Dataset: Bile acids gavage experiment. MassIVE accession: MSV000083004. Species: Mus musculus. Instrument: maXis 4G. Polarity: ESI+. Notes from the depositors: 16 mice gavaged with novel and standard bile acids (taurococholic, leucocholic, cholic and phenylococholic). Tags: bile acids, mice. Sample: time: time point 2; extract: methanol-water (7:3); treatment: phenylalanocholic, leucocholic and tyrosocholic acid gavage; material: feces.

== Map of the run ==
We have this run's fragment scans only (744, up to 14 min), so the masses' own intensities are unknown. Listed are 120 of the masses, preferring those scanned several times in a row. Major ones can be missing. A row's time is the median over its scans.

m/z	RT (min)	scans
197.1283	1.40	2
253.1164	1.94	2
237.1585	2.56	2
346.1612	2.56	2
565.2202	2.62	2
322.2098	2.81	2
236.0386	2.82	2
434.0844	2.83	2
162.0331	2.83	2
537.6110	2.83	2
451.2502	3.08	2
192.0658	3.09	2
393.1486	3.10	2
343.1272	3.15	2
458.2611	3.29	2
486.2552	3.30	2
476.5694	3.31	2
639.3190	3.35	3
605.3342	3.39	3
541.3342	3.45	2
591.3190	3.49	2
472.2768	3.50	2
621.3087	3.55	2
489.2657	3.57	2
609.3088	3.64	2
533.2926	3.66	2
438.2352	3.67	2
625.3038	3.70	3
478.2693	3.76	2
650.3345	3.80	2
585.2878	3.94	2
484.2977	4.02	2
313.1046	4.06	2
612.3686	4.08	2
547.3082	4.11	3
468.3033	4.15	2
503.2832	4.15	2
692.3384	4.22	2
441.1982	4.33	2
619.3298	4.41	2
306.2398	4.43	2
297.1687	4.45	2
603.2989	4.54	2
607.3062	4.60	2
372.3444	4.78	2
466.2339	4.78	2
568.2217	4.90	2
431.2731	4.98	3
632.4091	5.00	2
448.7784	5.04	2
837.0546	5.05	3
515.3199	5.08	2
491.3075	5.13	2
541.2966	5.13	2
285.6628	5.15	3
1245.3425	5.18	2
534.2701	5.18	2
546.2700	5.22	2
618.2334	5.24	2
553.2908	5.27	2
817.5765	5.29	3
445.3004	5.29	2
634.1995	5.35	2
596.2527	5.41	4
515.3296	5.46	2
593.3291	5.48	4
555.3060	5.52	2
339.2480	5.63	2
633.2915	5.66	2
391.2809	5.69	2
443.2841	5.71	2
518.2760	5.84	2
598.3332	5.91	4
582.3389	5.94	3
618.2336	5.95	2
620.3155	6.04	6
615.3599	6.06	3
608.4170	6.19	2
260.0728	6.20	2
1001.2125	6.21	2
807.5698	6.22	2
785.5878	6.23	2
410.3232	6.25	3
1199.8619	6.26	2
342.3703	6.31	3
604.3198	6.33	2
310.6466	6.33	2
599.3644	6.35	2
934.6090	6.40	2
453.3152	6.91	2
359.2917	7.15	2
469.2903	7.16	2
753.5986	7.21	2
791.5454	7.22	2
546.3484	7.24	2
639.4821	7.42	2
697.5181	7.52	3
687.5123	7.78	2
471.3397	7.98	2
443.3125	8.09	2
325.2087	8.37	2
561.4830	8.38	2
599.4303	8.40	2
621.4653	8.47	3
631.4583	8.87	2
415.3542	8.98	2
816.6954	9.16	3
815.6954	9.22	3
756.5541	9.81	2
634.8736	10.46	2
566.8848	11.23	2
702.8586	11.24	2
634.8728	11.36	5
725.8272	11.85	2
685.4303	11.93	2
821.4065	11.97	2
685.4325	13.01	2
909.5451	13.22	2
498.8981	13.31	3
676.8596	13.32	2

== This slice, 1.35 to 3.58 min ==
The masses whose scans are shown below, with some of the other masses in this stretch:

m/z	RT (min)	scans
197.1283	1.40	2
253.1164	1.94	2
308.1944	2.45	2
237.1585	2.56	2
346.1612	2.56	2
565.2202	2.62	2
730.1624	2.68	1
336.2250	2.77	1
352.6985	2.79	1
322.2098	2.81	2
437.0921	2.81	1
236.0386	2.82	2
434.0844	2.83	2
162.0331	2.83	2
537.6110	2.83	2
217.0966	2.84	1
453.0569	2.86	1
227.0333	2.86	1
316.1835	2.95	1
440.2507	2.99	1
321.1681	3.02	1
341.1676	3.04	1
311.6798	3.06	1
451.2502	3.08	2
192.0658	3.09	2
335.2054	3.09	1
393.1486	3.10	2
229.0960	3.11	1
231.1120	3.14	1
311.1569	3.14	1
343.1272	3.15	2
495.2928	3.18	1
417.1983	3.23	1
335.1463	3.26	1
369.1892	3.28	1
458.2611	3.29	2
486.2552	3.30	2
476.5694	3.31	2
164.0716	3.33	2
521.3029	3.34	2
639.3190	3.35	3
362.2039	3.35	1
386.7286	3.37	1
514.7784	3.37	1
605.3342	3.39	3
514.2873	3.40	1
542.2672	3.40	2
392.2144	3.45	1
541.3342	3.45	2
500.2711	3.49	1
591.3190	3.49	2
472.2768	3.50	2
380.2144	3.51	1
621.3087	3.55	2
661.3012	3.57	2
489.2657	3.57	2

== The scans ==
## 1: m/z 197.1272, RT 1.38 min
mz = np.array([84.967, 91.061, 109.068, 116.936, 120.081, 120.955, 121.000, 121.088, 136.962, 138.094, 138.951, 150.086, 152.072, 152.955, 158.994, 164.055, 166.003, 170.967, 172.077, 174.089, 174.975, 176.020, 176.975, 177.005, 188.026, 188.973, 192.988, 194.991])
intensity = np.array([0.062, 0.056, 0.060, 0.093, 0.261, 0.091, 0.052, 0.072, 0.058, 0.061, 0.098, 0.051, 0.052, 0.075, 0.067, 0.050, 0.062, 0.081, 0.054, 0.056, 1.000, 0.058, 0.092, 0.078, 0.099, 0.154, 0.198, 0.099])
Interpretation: Best ion formula, uncertain: C10H17N2O2+. Some main peaks are unassigned, so the spectrum may be mixed.

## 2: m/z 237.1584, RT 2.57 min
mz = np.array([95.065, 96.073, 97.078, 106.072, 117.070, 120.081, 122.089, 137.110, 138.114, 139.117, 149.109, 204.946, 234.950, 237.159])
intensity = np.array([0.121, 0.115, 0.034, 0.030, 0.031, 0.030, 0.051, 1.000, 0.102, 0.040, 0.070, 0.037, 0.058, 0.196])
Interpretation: Best ion formula, uncertain: C13H21N2O2+. Some main peaks are unassigned, so the spectrum may be mixed.

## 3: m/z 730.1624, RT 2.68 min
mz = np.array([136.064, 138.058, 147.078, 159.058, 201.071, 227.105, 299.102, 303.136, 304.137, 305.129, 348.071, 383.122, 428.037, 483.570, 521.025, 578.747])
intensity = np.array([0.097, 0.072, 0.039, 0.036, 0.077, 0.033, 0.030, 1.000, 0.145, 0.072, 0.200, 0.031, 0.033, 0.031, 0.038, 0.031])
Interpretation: Tentatively 3'-dephospho-acetyl-coenzyme A, CC(=O)SCCNC(=O)CCNC(=O)C(O)C(C)(C)COP(=O)(O)OP(=O)(O)OCC1OC(n2cnc3c(N)ncnc32)C(O)C1O (C23H37N7O14P2S, [M+H]+).
Fragment ions:
  138.058 C4H12NO2S+
Structure candidates for C23H37N7O14P2S [M+H]+, most likely first:
  3'-dephospho-acetyl-coenzyme A, CC(=O)SCCNC(=O)CCNC(=O)C(O)C(C)(C)COP(=O)(O)OP(=O)(O)OCC1OC(n2cnc3c(N)ncnc32)C(O)C1O, p=0.68
  none of these, p=0.32

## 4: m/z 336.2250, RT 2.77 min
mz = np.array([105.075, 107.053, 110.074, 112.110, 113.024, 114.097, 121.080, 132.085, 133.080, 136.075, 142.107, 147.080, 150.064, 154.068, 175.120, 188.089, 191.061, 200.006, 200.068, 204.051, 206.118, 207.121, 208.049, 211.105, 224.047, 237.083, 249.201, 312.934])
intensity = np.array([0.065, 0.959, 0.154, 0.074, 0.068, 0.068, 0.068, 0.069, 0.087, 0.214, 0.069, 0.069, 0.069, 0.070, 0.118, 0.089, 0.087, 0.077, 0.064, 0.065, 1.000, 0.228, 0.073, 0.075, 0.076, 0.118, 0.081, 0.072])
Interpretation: The ion is C18H30N3O3+. This scan alone may not settle the call. Some main peaks are unassigned, so the spectrum may be mixed.

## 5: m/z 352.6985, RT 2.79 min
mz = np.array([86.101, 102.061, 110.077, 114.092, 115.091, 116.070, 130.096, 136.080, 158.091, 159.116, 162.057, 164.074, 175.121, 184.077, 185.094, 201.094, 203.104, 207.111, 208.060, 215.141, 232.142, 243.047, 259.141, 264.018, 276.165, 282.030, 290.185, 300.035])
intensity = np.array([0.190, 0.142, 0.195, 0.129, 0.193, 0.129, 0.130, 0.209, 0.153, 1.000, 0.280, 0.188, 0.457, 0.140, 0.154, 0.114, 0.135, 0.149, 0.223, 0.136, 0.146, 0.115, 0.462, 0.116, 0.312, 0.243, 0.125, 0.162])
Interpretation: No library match. Formula: undetermined. Low-mass fragments fit 116.070 C5H10NO2+, 114.092 C6H12NO+.

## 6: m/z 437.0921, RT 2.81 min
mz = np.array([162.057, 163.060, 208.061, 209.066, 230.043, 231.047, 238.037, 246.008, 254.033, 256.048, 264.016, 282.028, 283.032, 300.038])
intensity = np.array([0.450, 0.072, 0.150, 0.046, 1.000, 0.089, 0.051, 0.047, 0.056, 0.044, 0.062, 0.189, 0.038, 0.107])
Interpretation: Best ion formula, uncertain: C20H18N2NaO8+.
Fragment ions:
  230.043 C10H9NNaO4+
  208.061 C10H10NO4+

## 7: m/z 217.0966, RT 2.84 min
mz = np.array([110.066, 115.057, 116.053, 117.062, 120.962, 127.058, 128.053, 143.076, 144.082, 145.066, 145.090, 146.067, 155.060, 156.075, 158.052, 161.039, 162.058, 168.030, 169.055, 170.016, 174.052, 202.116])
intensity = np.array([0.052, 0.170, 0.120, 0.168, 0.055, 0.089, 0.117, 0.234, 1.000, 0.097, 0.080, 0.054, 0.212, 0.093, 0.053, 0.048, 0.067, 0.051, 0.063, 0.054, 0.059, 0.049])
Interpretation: Ion C12H13N2O2+, likely [M+H]+ of C12H12N2O2; structure open.
Fragment ions:
  155.060 C10H7N2+
  145.066 C10H9O+
  144.082 C10H10N+

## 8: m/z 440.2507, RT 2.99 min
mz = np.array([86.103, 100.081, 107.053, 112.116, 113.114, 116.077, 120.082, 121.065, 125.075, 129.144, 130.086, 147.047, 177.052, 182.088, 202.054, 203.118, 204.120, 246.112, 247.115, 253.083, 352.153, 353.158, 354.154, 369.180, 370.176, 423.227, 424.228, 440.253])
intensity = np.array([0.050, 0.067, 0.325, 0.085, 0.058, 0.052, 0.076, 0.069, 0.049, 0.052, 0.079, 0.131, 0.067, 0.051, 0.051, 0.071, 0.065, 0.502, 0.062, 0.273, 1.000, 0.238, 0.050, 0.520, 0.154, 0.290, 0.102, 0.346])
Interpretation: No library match. Formula: undetermined. Losses from the precursor: NH3 to 423.227. Low-mass fragments fit 120.082 C8H10N+.

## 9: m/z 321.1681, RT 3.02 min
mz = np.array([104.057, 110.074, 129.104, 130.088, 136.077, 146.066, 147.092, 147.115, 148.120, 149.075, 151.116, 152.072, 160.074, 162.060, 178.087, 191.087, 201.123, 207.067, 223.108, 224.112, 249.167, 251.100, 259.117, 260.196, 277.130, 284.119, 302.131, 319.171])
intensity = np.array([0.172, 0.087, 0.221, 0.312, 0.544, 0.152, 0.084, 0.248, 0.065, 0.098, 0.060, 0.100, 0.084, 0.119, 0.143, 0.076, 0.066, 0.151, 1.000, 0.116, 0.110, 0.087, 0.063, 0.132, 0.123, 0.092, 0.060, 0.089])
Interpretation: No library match. Formula: undetermined. Low-mass fragments fit 136.077 C8H10NO+.

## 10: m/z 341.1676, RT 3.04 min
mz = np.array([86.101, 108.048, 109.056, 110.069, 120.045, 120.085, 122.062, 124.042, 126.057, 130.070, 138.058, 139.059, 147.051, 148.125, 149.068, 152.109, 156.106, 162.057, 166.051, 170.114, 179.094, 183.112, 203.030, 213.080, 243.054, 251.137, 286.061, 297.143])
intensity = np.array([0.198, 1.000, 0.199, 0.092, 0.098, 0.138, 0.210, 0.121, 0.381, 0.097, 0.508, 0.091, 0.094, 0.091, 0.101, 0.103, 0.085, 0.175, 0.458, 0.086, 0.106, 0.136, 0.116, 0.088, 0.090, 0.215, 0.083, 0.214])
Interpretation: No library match. Formula: undetermined.

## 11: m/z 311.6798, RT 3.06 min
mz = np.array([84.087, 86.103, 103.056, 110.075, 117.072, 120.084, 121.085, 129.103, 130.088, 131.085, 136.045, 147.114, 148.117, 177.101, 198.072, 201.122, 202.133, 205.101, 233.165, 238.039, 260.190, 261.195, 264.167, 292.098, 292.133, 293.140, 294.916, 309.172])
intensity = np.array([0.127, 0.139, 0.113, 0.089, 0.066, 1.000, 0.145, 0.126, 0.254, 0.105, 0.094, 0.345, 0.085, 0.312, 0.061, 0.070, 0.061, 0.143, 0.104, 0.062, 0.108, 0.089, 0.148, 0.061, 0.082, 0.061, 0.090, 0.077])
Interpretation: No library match. Formula: undetermined.

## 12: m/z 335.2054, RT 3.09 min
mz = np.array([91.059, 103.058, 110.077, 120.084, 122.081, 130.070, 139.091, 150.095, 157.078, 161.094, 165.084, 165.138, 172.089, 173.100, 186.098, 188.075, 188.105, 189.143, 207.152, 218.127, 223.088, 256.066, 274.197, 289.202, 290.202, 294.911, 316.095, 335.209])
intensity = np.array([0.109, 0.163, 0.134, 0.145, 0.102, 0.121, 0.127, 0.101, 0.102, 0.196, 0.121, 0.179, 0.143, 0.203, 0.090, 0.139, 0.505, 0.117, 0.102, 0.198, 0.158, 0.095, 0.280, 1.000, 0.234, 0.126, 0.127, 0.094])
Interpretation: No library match. Formula: undetermined. Losses from the precursor: CH2O2 to 289.202. Low-mass fragments fit 122.081 C4H12NO3+.

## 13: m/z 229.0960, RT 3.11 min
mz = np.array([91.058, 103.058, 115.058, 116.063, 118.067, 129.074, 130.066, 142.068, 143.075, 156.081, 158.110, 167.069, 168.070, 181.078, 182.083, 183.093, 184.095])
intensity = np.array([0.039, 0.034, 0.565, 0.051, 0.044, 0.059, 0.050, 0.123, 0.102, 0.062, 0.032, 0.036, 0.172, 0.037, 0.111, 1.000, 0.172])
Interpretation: Ion C13H13N2O2+, likely [M+H]+ of C13H12N2O2; structure open. This scan alone may not settle the call.
Fragment ions:
  183.093 C12H11N2+
  182.083 C12H10N2+•
  168.070 C11H8N2+•
  156.081 C11H10N+
  130.066 C9H8N+
Structure candidates for C13H12N2O2 [M+H]+, most likely first:
  CC1=NC(C(=O)O)Cc2c1[nH]c1ccccc21, p=0.32
  CC1=NCC(C(=O)O)c2c1[nH]c1ccccc21, p=0.04
  none of these, p=0.64

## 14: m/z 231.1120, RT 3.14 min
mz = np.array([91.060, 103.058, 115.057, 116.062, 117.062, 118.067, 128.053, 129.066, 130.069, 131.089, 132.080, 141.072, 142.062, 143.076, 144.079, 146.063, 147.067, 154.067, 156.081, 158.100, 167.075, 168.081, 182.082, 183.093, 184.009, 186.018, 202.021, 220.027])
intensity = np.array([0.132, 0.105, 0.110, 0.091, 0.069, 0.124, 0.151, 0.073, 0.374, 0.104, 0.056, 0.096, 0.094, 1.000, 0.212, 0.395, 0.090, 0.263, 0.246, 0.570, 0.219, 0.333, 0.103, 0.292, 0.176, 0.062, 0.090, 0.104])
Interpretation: Ion C13H15N2O2+, likely [M+H]+ of C13H14N2O2; structure open. Some main peaks are unassigned, so the spectrum may be mixed.

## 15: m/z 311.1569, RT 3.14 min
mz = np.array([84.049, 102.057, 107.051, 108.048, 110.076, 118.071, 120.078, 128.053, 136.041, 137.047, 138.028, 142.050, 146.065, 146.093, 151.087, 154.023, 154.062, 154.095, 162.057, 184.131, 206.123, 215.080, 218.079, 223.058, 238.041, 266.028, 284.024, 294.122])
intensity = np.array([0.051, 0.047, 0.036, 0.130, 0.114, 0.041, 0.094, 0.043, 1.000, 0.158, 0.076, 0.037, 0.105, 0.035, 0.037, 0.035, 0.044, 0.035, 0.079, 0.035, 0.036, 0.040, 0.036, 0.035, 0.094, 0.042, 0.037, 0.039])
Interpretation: Best ion formula, uncertain: C15H23N2O5+. The call may need more than this one scan. Some main peaks are unassigned, so the spectrum may be mixed.

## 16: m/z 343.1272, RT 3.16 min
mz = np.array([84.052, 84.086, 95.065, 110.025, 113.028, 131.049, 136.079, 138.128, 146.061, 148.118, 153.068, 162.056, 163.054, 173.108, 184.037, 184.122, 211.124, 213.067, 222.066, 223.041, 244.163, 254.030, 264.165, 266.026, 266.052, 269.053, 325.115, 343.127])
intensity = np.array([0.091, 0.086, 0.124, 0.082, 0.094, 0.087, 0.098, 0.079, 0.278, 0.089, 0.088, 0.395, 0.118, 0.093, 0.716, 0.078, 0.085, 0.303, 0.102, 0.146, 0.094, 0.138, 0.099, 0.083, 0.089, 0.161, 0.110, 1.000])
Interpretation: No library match. Formula: undetermined. Low-mass fragments fit 138.128 C9H16N+.

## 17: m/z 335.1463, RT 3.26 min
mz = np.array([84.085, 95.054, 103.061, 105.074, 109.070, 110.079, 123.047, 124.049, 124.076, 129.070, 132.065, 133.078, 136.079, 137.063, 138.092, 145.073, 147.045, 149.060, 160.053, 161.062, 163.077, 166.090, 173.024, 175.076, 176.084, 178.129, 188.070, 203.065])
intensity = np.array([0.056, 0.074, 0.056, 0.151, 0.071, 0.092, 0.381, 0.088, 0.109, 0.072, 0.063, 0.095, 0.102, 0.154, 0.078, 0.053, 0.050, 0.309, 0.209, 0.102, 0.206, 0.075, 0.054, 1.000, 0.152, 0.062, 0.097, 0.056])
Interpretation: Ion C18H23O6+, likely [M+H]+ of C18H22O6; structure open.
Fragment ions:
  176.084 C11H12O2+•
  175.076 C11H11O2+
  160.053 C10H8O2+•
  149.060 C9H9O2+
  147.045 C9H7O2+
  129.070 C10H9+

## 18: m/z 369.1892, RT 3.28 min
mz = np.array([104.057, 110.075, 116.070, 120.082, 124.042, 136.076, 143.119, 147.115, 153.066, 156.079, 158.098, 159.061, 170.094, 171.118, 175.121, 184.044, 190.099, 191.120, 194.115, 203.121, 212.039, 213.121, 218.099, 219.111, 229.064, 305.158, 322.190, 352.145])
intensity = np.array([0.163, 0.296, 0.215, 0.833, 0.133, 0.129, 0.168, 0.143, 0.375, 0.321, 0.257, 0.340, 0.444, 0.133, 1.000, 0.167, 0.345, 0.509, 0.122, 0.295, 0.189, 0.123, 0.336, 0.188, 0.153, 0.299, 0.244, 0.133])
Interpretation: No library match. Formula: undetermined. Low-mass fragments fit 171.118 C13H15+, 143.119 C7H15N2O+, 116.070 C5H10NO2+.

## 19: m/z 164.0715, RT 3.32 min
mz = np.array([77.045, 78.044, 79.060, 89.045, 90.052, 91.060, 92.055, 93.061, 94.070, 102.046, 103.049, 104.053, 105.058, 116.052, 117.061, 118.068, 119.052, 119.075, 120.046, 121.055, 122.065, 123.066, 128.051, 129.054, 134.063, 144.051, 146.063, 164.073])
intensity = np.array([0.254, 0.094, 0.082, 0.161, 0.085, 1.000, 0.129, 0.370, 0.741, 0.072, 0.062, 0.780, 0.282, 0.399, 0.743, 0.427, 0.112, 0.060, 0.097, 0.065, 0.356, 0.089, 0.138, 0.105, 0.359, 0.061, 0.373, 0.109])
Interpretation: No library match. Formula: undetermined. Losses from the precursor: H2O to 146.063, CH2O to 134.063, 2 H2O to 128.051, CH2O2 to 118.068.

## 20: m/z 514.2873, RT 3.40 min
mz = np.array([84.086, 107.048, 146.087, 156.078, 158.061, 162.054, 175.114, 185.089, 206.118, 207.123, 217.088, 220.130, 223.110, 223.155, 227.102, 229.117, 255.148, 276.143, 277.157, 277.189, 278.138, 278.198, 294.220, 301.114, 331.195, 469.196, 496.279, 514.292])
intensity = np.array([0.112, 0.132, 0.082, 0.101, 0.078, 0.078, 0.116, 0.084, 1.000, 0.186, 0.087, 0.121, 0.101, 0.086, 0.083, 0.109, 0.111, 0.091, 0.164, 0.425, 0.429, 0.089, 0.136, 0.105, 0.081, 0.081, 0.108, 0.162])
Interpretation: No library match. Formula candidates: C24H46NNaO7P+, score 0.19. Losses from the precursor: H2O to 496.279.

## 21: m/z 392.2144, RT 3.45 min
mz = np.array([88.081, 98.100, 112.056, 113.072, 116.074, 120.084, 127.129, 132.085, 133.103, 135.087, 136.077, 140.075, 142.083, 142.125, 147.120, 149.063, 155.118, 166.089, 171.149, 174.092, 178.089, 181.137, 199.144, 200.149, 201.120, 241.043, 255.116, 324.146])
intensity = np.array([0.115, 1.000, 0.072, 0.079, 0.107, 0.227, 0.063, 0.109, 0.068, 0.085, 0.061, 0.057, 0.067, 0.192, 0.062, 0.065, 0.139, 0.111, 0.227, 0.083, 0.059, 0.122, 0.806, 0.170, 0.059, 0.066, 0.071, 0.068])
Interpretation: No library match. Formula: undetermined. Low-mass fragments fit 136.077 C8H10NO+, 113.072 C5H9N2O+.

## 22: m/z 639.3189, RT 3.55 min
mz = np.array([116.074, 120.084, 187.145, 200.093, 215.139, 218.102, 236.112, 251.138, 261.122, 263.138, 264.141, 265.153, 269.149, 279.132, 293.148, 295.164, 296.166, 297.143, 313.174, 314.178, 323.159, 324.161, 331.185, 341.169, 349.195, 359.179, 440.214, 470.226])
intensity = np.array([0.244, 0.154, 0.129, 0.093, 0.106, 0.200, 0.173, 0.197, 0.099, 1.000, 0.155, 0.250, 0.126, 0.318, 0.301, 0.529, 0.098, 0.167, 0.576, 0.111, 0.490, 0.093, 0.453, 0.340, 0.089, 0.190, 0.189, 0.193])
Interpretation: Best ion formula, uncertain: C30H47N4O11+.
Fragment ions:
  440.214 C18H34NO11+
  297.143 C14H21N2O5+
  269.149 C13H21N2O4+
  263.138 C14H19N2O3+
  261.122 C14H17N2O3+
  251.138 C13H19N2O3+
  236.112 C9H18NO6+
  218.102 C9H16NO5+
  215.139 C10H19N2O3+
  200.093 C9H14NO4+
  187.145 C9H19N2O2+
Structure candidates for C30H46N4O11 [M+H]+, most likely first:
  CC(C)CC(NC(=O)C(NCC(=O)C(O)C(O)C(O)CO)C(C)O)C(=O)NC(Cc1ccccc1)C(=O)N1CCCC1C(=O)O (in silico), p=0.14
  none of these, p=0.86

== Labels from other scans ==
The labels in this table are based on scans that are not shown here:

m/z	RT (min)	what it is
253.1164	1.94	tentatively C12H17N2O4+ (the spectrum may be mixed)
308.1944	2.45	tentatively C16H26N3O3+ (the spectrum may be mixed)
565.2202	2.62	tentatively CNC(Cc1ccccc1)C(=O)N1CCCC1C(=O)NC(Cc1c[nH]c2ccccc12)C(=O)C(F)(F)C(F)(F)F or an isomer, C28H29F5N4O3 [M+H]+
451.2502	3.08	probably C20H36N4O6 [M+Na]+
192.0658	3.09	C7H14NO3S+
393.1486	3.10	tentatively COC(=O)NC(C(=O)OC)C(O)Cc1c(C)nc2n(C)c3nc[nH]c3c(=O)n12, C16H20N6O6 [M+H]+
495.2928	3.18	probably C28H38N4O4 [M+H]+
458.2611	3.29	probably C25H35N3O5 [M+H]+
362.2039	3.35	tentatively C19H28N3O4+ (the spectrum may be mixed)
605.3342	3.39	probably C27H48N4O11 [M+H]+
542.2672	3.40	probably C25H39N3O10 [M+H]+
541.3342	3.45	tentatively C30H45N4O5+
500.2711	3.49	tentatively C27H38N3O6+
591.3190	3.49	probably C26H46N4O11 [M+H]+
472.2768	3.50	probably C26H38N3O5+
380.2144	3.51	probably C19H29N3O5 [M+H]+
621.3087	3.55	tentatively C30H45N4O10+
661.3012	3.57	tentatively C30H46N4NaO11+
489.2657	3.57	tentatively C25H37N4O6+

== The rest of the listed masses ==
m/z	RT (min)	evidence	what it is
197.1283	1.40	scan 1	tentatively C10H17N2O2+ (the spectrum may be mixed)
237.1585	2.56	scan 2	tentatively C13H21N2O2+ (the spectrum may be mixed)
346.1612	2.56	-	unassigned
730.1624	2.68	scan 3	tentatively 3'-dephospho-acetyl-coenzyme A, C23H37N7O14P2S [M+H]+
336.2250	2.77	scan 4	probably C18H30N3O3+ (the spectrum may be mixed)
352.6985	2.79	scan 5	unassigned
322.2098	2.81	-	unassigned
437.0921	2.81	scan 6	tentatively C20H18N2NaO8+
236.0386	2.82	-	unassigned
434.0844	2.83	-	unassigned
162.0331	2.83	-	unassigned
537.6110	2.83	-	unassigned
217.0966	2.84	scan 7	probably C12H12N2O2 [M+H]+
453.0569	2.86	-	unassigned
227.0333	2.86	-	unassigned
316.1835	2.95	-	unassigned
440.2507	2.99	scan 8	unassigned
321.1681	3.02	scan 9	unassigned
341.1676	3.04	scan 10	unassigned
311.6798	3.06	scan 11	unassigned
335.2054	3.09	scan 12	unassigned
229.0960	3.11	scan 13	probably C13H12N2O2 [M+H]+
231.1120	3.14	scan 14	probably C13H14N2O2 [M+H]+ (the spectrum may be mixed)
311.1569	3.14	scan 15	tentatively C15H23N2O5+ (the spectrum may be mixed)
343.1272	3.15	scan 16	unassigned
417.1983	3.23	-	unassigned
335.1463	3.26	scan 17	probably C18H22O6 [M+H]+
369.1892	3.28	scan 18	unassigned
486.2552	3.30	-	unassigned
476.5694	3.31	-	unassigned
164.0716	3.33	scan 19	unassigned
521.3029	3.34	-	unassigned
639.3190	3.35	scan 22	tentatively C30H47N4O11+
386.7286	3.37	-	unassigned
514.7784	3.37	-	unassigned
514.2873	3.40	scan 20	unassigned
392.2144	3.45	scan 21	unassigned